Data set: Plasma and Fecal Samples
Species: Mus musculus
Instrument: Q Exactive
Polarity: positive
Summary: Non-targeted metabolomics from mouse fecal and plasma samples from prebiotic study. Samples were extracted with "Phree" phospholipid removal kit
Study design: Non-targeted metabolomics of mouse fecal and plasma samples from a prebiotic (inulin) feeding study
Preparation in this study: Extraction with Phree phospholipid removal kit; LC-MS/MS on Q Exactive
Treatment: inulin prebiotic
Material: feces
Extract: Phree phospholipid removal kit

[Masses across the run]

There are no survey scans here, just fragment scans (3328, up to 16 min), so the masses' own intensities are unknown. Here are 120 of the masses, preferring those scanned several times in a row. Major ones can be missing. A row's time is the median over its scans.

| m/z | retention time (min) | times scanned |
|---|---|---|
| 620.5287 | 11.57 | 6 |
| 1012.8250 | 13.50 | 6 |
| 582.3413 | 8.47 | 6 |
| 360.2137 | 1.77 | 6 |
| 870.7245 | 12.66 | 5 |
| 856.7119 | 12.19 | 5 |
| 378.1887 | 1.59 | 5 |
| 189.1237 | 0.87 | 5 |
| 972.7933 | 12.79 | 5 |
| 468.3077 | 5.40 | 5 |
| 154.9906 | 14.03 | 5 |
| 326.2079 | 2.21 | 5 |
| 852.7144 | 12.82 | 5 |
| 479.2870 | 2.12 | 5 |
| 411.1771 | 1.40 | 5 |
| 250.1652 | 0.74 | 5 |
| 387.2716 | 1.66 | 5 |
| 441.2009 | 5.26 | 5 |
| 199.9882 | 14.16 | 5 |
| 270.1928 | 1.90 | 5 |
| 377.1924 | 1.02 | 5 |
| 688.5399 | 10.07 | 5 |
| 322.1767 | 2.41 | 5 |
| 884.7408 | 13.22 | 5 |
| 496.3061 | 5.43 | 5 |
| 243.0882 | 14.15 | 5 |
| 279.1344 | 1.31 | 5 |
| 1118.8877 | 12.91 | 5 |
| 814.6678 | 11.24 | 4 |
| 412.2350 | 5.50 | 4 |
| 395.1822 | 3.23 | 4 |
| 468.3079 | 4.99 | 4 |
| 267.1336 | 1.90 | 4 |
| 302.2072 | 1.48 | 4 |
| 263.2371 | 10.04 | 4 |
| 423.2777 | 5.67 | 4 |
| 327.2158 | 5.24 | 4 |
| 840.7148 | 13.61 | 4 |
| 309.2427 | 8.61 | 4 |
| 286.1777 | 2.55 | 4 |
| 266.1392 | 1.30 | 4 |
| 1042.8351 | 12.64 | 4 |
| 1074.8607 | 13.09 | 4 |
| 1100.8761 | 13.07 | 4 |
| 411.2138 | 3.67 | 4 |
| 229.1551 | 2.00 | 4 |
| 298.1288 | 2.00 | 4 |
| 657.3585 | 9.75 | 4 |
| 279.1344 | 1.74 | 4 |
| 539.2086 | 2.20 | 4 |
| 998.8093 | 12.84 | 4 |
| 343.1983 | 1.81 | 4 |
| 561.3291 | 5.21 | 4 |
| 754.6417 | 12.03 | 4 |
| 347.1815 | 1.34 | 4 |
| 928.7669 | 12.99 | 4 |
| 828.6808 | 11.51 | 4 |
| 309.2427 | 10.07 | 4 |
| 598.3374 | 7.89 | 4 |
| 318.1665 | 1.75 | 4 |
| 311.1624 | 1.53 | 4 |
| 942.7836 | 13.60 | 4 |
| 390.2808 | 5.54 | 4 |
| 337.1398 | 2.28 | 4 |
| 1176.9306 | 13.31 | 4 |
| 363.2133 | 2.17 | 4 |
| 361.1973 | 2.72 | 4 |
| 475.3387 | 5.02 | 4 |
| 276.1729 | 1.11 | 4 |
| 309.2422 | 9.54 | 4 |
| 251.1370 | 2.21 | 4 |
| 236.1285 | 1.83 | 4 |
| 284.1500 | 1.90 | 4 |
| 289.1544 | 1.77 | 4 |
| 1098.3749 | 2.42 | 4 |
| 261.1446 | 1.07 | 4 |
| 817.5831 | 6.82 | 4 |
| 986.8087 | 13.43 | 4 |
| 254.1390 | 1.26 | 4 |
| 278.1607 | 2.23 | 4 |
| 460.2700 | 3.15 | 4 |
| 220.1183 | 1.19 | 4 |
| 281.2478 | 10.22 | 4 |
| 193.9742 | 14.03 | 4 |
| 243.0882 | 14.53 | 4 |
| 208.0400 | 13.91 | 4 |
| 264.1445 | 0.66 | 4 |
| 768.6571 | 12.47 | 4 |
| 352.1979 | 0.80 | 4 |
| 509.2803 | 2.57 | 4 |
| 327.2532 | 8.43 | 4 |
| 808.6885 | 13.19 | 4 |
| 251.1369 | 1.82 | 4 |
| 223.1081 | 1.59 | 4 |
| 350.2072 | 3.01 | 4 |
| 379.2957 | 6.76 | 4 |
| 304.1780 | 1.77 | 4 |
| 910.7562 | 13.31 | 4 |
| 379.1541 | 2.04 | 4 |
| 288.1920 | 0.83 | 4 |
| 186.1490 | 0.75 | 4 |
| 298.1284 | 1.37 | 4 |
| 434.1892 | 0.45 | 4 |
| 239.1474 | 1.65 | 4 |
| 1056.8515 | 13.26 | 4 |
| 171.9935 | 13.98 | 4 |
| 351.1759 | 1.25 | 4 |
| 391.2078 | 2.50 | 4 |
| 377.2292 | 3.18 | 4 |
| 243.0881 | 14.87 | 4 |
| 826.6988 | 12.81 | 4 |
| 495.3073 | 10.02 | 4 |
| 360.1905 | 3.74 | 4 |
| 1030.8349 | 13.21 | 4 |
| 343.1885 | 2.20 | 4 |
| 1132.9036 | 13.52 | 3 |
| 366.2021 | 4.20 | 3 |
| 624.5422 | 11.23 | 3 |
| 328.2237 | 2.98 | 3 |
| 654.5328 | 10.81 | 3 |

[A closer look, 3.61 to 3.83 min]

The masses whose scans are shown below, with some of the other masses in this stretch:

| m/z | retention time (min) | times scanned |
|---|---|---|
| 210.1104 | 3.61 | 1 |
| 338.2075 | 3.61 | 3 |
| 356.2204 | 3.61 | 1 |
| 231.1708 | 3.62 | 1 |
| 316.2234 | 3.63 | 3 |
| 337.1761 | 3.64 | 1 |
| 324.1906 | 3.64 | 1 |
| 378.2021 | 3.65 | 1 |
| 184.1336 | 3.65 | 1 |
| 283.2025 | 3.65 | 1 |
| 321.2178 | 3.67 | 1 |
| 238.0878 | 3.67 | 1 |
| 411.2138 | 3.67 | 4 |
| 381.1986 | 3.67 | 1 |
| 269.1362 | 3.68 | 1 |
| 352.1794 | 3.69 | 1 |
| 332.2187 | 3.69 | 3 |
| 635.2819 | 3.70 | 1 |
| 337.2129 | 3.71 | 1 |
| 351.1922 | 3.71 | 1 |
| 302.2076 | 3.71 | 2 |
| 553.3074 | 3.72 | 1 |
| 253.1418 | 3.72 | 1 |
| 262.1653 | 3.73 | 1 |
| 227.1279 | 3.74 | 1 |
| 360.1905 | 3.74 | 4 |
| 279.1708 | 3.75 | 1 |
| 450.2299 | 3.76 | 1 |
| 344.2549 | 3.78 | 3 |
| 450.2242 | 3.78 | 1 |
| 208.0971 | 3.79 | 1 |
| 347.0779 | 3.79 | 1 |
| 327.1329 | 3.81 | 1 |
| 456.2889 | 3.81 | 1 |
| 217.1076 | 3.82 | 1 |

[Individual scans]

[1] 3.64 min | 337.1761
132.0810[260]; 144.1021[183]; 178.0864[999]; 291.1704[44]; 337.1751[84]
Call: Likely formula C17H24N2O5 ([M+H]+, ion C17H25N2O5+).
Possible structures for C17H24N2O5 [M+H]+ (probability):
CC(C)CC(NC(=O)C(Cc1ccccc1)NCC(=O)O)C(=O)O, p=0.49
CC(C)CC(NC(=O)CNC(Cc1ccccc1)C(=O)O)C(=O)O (in silico), p=0.05
something else, p=0.46
Annotated peaks:
337.1751 C17H25N2O5+ precursor
291.1704 C16H23N2O3+ loss of CH2O2
178.0864 C10H12NO2+ loss of C7H13NO3
144.1021 C7H14NO2+ loss of C10H11NO3
132.0810 C9H10N+

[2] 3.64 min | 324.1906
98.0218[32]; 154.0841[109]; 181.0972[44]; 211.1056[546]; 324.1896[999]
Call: Likely formula C14H27N3O4 ([M+Na]+, ion C14H27N3NaO4+).
Annotated peaks:
324.1896 C14H27N3NaO4+ precursor
211.1056 C8H16N2NaO3+ loss of C6H11NO
181.0972 C9H13N2O2+
154.0841 C6H13NNaO2+ loss of C8H14N2O2
98.0218 C2H5NNaO2+

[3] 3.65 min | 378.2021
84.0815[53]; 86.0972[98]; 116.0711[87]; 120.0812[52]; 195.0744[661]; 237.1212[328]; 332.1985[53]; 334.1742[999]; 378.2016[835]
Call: Best ion formula, uncertain: C19H28N3O5+. This ion alone may not settle the call.

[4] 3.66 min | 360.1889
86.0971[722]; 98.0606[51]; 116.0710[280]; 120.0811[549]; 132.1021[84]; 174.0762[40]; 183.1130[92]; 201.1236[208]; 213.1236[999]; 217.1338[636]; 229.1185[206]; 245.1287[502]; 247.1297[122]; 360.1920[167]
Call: Small ions: 132.1021 C6H14NO2+, 120.0811 C8H10N+, 116.0710 C5H10NO2+, 98.0606 C5H8NO+, 86.0971 C5H12N+. Commonly read as 120.0811 (phenylalanine immonium), 86.0971 (leucine or isoleucine immonium), though other structures fit. Formula: undetermined. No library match.

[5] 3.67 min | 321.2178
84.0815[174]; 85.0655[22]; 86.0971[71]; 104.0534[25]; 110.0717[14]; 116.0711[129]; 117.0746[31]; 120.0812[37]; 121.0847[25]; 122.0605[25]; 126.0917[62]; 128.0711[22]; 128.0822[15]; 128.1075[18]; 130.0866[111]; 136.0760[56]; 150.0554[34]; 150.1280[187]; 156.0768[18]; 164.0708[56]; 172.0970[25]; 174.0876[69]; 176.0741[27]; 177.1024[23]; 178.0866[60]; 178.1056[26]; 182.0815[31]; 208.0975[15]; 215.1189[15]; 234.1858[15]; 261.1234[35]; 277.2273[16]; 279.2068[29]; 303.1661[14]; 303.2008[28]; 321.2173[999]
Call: Likely formula C18H28N2O3 ([M+H]+, ion C18H29N2O3+).
Annotated peaks:
321.2173 C18H29N2O3+ precursor
279.2068 C16H27N2O2+ loss of C2H2O
277.2273 C17H29N2O+ loss of CO2
234.1858 C15H24NO+ loss of C3H5NO2
208.0975 C11H14NO3+ loss of C7H15N
182.0815 C9H12NO3+ loss of C9H17N
178.0866 C10H12NO2+ loss of C8H17NO
177.1024 C10H13N2O+ loss of C8H16O2
172.0970 C8H14NO3+ loss of C10H15N
164.0708 C9H10NO2+ loss of C9H19NO
150.1280 C10H16N+ loss of C8H13NO3
150.0554 C8H8NO2+ loss of C10H21NO
136.0760 C8H10NO+ loss of C10H19NO2
130.0866 C6H12NO2+ loss of C12H17NO
128.1075 C7H14NO+ loss of C11H15NO2
128.0711 C6H10NO2+ loss of C12H19NO
126.0917 C7H12NO+ loss of C11H17NO2
122.0605 C7H8NO+ loss of C11H21NO2
120.0812 C8H10N+
116.0711 C5H10NO2+
86.0971 C5H12N+
85.0655 C5H9O+
84.0815 C5H10N+

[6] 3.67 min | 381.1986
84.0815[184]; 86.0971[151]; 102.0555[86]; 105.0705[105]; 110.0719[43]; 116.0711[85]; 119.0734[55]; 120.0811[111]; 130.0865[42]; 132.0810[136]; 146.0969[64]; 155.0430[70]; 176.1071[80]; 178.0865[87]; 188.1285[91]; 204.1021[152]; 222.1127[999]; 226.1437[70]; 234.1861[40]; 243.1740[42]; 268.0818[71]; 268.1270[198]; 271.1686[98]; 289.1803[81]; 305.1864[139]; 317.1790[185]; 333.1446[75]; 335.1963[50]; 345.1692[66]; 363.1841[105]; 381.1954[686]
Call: Small ions: 146.0969 C10H12N+, 132.0810 C9H10N+, 120.0811 C8H10N+, 116.0711 C5H10NO2+, 105.0705 C8H9+, 102.0555 C4H8NO2+, 86.0971 C5H12N+, 84.0815 C5H10N+. Commonly read as 86.0971 (leucine or isoleucine immonium), 84.0815 (lysine or pipecolate immonium), though other structures fit. Formula: undetermined. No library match.

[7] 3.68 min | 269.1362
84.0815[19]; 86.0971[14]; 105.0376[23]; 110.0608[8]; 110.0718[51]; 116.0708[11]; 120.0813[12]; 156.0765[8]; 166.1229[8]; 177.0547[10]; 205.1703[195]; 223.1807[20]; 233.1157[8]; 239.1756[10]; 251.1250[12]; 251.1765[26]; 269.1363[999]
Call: Best ion formula, uncertain: C12H22NaO5+. This ion alone may not settle the call.

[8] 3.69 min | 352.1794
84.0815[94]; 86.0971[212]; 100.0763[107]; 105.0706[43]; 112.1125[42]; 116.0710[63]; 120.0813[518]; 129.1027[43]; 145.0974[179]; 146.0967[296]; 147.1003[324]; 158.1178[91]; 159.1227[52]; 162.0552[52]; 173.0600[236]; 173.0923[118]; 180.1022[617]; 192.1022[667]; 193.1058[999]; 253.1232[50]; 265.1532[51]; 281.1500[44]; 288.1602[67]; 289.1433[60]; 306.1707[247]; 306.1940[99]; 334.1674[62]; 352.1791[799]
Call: Likely formula C15H29NO6S ([M+H]+, ion C15H30NO6S+). A better scan would help confirm this.
Annotated peaks:
352.1791 C15H30NO6S+ precursor
334.1674 C15H28NO5S+ loss of H2O
193.1058 C12H17S+
192.1022 C11H14NO2+
180.1022 C10H14NO2+
173.0600 C11H9O2+
162.0552 C9H8NO2+
158.1178 C8H16NO2+ loss of C7H14O4S
146.0967 C10H12N+
120.0813 C8H10N+
116.0710 C5H10NO2+
112.1125 C7H14N+
105.0706 C8H9+
100.0763 C5H10NO+
86.0971 C5H12N+
84.0815 C5H10N+

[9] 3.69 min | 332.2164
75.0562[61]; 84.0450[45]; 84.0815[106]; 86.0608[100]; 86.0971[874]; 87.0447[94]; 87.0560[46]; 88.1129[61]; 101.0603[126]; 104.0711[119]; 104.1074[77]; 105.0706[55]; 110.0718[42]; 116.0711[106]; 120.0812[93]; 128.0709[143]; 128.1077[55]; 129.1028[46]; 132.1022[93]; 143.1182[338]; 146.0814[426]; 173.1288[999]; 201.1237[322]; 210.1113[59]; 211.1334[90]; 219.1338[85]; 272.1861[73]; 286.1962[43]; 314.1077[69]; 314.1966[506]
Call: Likely formula C15H29N3O5 ([M+H]+, ion C15H30N3O5+). A better scan would help confirm this.
Possible structures for C15H29N3O5 [M+H]+ (probability):
Ser-Ile-Ile, CCC(C)C(NC(=O)C(NC(=O)C(N)CO)C(C)CC)C(=O)O, p=0.11
Ser-Ile-Leu, CCC(C)C(NC(=O)C(N)CO)C(=O)NC(CC(C)C)C(=O)O, p=0.07
Ser-Leu-Leu, CC(C)CC(NC(=O)C(CC(C)C)NC(=O)C(N)CO)C(=O)O, p=0.03
Ser-Leu-Ile, CCC(C)C(NC(=O)C(CC(C)C)NC(=O)C(N)CO)C(=O)O, p=0.03
something else, p=0.76
Annotated peaks:
272.1861 C14H26NO4+ loss of CH4N2O
219.1338 C9H19N2O4+ loss of C6H11NO
211.1334 C12H19O3+ loss of C3H11N3O2
201.1237 C9H17N2O3+ loss of C6H13NO2
173.1288 C8H17N2O2+ loss of C7H13NO3
146.0814 C6H12NO3+ loss of C9H18N2O2
143.1182 C7H15N2O+ loss of C8H15NO4
132.1022 C6H14NO2+
129.1028 C6H13N2O+
128.1077 C7H14NO+
128.0709 C6H10NO2+
120.0812 C8H10N+
116.0711 C5H10NO2+
110.0718 C5H8N3+
105.0706 C8H9+
104.1074 C5H14NO+
104.0711 C4H10NO2+
101.0603 C5H9O2+
88.1129 C5H14N+
87.0560 C3H7N2O+
87.0447 C4H7O2+
86.0971 C5H12N+
86.0608 C4H8NO+
84.0815 C5H10N+
84.0450 C4H6NO+
75.0562 C2H7N2O+

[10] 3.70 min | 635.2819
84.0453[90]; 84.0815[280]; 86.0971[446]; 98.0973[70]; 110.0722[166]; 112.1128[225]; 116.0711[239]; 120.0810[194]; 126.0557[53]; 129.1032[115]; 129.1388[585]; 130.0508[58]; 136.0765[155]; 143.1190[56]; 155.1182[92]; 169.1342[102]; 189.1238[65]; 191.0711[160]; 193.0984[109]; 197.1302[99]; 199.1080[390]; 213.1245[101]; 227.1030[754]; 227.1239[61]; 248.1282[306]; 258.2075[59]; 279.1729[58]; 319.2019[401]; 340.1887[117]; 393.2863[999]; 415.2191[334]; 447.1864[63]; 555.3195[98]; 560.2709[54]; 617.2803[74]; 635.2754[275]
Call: Small ions: 169.1342 C9H17N2O+, 155.1182 C8H15N2O+, 143.1190 C7H15N2O+, 136.0765 C8H10NO+, 130.0508 C5H8NO3+, 129.1388 C7H17N2+, 129.1032 C6H13N2O+, 126.0557 C6H8NO2+, 120.0810 C8H10N+, 116.0711 C5H10NO2+, 112.1128 C7H14N+, 98.0973 C6H12N+, 86.0971 C5H12N+, 84.0815 C5H10N+, 84.0453 C4H6NO+. Commonly read as 136.0765 (tyrosine immonium), 120.0810 (phenylalanine immonium), 86.0971 (leucine or isoleucine immonium), though other structures fit. Tentative formulas, best first: C31H43N2O12+, score 0.20. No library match.

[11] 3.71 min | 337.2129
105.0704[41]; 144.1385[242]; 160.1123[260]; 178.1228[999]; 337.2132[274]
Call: Likely formula C18H28N2O4 ([M+H]+, ion C18H29N2O4+).
Annotated peaks:
337.2132 C18H29N2O4+ precursor
178.1228 C11H16NO+ loss of C7H13NO3
160.1123 C11H14N+ loss of C7H15NO4
144.1385 C8H18NO+ loss of C10H11NO3
105.0704 C8H9+

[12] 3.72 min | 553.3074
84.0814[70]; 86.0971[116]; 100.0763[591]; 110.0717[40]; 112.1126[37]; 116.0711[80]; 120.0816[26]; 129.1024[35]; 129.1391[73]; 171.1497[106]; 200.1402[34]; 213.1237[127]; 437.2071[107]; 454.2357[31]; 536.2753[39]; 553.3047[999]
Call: Small ions: 171.1497 C9H19N2O+, 129.1391 C7H17N2+, 129.1024 C6H13N2O+, 116.0711 C5H10NO2+, 112.1126 C7H14N+, 100.0763 C5H10NO+, 86.0971 C5H12N+, 84.0814 C5H10N+. Commonly read as 86.0971 (leucine or isoleucine immonium), though other structures fit. Formula: undetermined. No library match.

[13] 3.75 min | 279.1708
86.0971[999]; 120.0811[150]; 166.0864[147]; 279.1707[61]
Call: [M+H]+ of C15H22N2O3; probably H-Leu-Phe-OH, CC(C)CC(N)C(=O)NC(Cc1ccccc1)C(=O)O or a near isomer.
Possible structures for C15H22N2O3 [M+H]+ (probability):
H-Leu-Phe-OH, CC(C)CC(N)C(=O)NC(Cc1ccccc1)C(=O)O, p=0.28
H-Ile-Phe, CCC(C)C(N)C(=O)NC(Cc1ccccc1)C(=O)O, p=0.06
something else, p=0.66
Annotated peaks:
279.1707 C15H23N2O3+ precursor
166.0864 C9H12NO2+ loss of C6H11NO
120.0811 C8H10N+ loss of C7H13NO3
86.0971 C5H12N+ loss of C10H11NO3

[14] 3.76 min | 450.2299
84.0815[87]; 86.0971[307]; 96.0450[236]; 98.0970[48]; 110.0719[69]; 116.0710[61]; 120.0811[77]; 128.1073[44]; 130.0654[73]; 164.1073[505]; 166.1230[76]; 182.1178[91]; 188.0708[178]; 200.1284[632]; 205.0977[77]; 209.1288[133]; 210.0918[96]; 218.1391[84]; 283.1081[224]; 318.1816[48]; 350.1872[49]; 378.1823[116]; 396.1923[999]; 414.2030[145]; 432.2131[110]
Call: Small ions: 166.1230 C10H16NO+, 164.1073 C10H14NO+, 130.0654 C9H8N+, 120.0811 C8H10N+, 116.0710 C5H10NO2+, 96.0450 C5H6NO+, 86.0971 C5H12N+, 84.0815 C5H10N+. Commonly read as 86.0971 (leucine or isoleucine immonium), though other structures fit. Formula: undetermined. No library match.

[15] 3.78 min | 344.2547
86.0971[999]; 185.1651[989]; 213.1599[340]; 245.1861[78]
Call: [M+H]+ of C17H33N3O4; a weak lead is Val-Leu-Ile, CCC(C)C(NC(=O)C(CC(C)C)NC(=O)C(N)C(C)C)C(=O)O or something close to it.
Annotated peaks:
245.1861 C12H25N2O3+ loss of C5H9NO
213.1599 C11H21N2O2+ loss of C6H13NO2
185.1651 C10H21N2O+ loss of C7H13NO3
86.0971 C5H12N+

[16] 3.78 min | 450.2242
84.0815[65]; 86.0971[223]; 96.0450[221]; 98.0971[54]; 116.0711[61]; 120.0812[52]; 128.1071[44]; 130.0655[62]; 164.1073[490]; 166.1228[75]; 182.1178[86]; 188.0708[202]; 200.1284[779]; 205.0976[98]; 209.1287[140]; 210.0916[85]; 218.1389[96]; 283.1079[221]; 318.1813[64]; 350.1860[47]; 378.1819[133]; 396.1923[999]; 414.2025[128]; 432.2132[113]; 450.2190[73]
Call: Likely formula C22H31N3O7 ([M+H]+, ion C22H32N3O7+).
Annotated peaks:
432.2132 C22H30N3O6+ loss of H2O
414.2025 C22H28N3O5+ loss of 2 H2O
396.1923 C22H26N3O4+ loss of 3 H2O
378.1819 C22H24N3O3+
350.1860 C21H24N3O2+
318.1813 C17H24N3O3+ loss of C5H8O4
218.1389 C10H20NO4+
210.0916 C14H12NO+
209.1287 C11H17N2O2+
205.0976 C11H13N2O2+
200.1284 C10H18NO3+
188.0708 C11H10NO2+
182.1178 C10H16NO2+
166.1228 C10H16NO+
164.1073 C10H14NO+
130.0655 C9H8N+
128.1071 C7H14NO+
120.0812 C8H10N+
116.0711 C5H10NO2+
98.0971 C6H12N+
96.0450 C5H6NO+
86.0971 C5H12N+
84.0815 C5H10N+

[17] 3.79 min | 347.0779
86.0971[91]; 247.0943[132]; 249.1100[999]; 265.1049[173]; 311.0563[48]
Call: Small ions: 86.0971 C5H12N+. Formula: undetermined. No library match.

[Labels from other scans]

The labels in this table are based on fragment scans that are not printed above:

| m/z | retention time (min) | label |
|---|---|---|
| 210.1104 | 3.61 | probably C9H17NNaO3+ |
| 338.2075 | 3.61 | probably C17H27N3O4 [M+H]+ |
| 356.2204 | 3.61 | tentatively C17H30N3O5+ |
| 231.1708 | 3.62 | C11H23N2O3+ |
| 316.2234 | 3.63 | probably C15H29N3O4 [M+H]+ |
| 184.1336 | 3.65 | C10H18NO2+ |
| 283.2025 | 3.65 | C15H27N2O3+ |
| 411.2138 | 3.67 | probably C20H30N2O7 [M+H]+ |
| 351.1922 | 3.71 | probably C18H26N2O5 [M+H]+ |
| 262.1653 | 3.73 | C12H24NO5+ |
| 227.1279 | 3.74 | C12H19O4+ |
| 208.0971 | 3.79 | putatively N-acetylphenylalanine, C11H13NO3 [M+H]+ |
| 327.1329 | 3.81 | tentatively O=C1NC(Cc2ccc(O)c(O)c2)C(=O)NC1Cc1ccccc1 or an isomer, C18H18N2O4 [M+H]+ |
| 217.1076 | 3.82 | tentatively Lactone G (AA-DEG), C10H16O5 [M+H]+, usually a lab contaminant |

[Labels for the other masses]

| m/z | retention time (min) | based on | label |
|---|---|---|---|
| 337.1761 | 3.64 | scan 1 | probably C17H24N2O5 [M+H]+ |
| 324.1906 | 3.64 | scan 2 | probably C14H27N3O4 [M+Na]+ |
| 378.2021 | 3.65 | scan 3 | tentatively C19H28N3O5+ |
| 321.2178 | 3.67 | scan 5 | probably C18H28N2O3 [M+H]+ |
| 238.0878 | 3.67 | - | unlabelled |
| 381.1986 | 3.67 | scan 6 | unlabelled |
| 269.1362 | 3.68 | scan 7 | tentatively C12H22NaO5+ |
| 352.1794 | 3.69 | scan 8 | probably C15H29NO6S [M+H]+ |
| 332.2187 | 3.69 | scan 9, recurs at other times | probably C15H29N3O5 [M+H]+ (perhaps background, or a peak's tail) |
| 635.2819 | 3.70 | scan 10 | unlabelled |
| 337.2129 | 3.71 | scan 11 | probably C18H28N2O4 [M+H]+ |
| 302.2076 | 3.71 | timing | probably [M+H]+ of the molecule that gives 324.1906 (C14H27N3O4) |
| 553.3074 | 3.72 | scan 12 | unlabelled |
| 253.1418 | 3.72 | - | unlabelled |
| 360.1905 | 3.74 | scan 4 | unlabelled |
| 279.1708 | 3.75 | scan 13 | likely H-Leu-Phe-OH or an isomer, C15H22N2O3 [M+H]+ |
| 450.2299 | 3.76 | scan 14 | unlabelled |
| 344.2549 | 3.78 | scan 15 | tentatively Val-Leu-Ile or an isomer, C17H33N3O4 [M+H]+ |
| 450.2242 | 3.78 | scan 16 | probably C22H31N3O7 [M+H]+ |
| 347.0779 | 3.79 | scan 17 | unlabelled |
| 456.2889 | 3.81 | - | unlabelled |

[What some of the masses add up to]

- At 3.64 min, 2 masses probably come from one molecule, C14H27N3O4: 324.1906 [M+Na]+ and 302.2076 [M+H]+.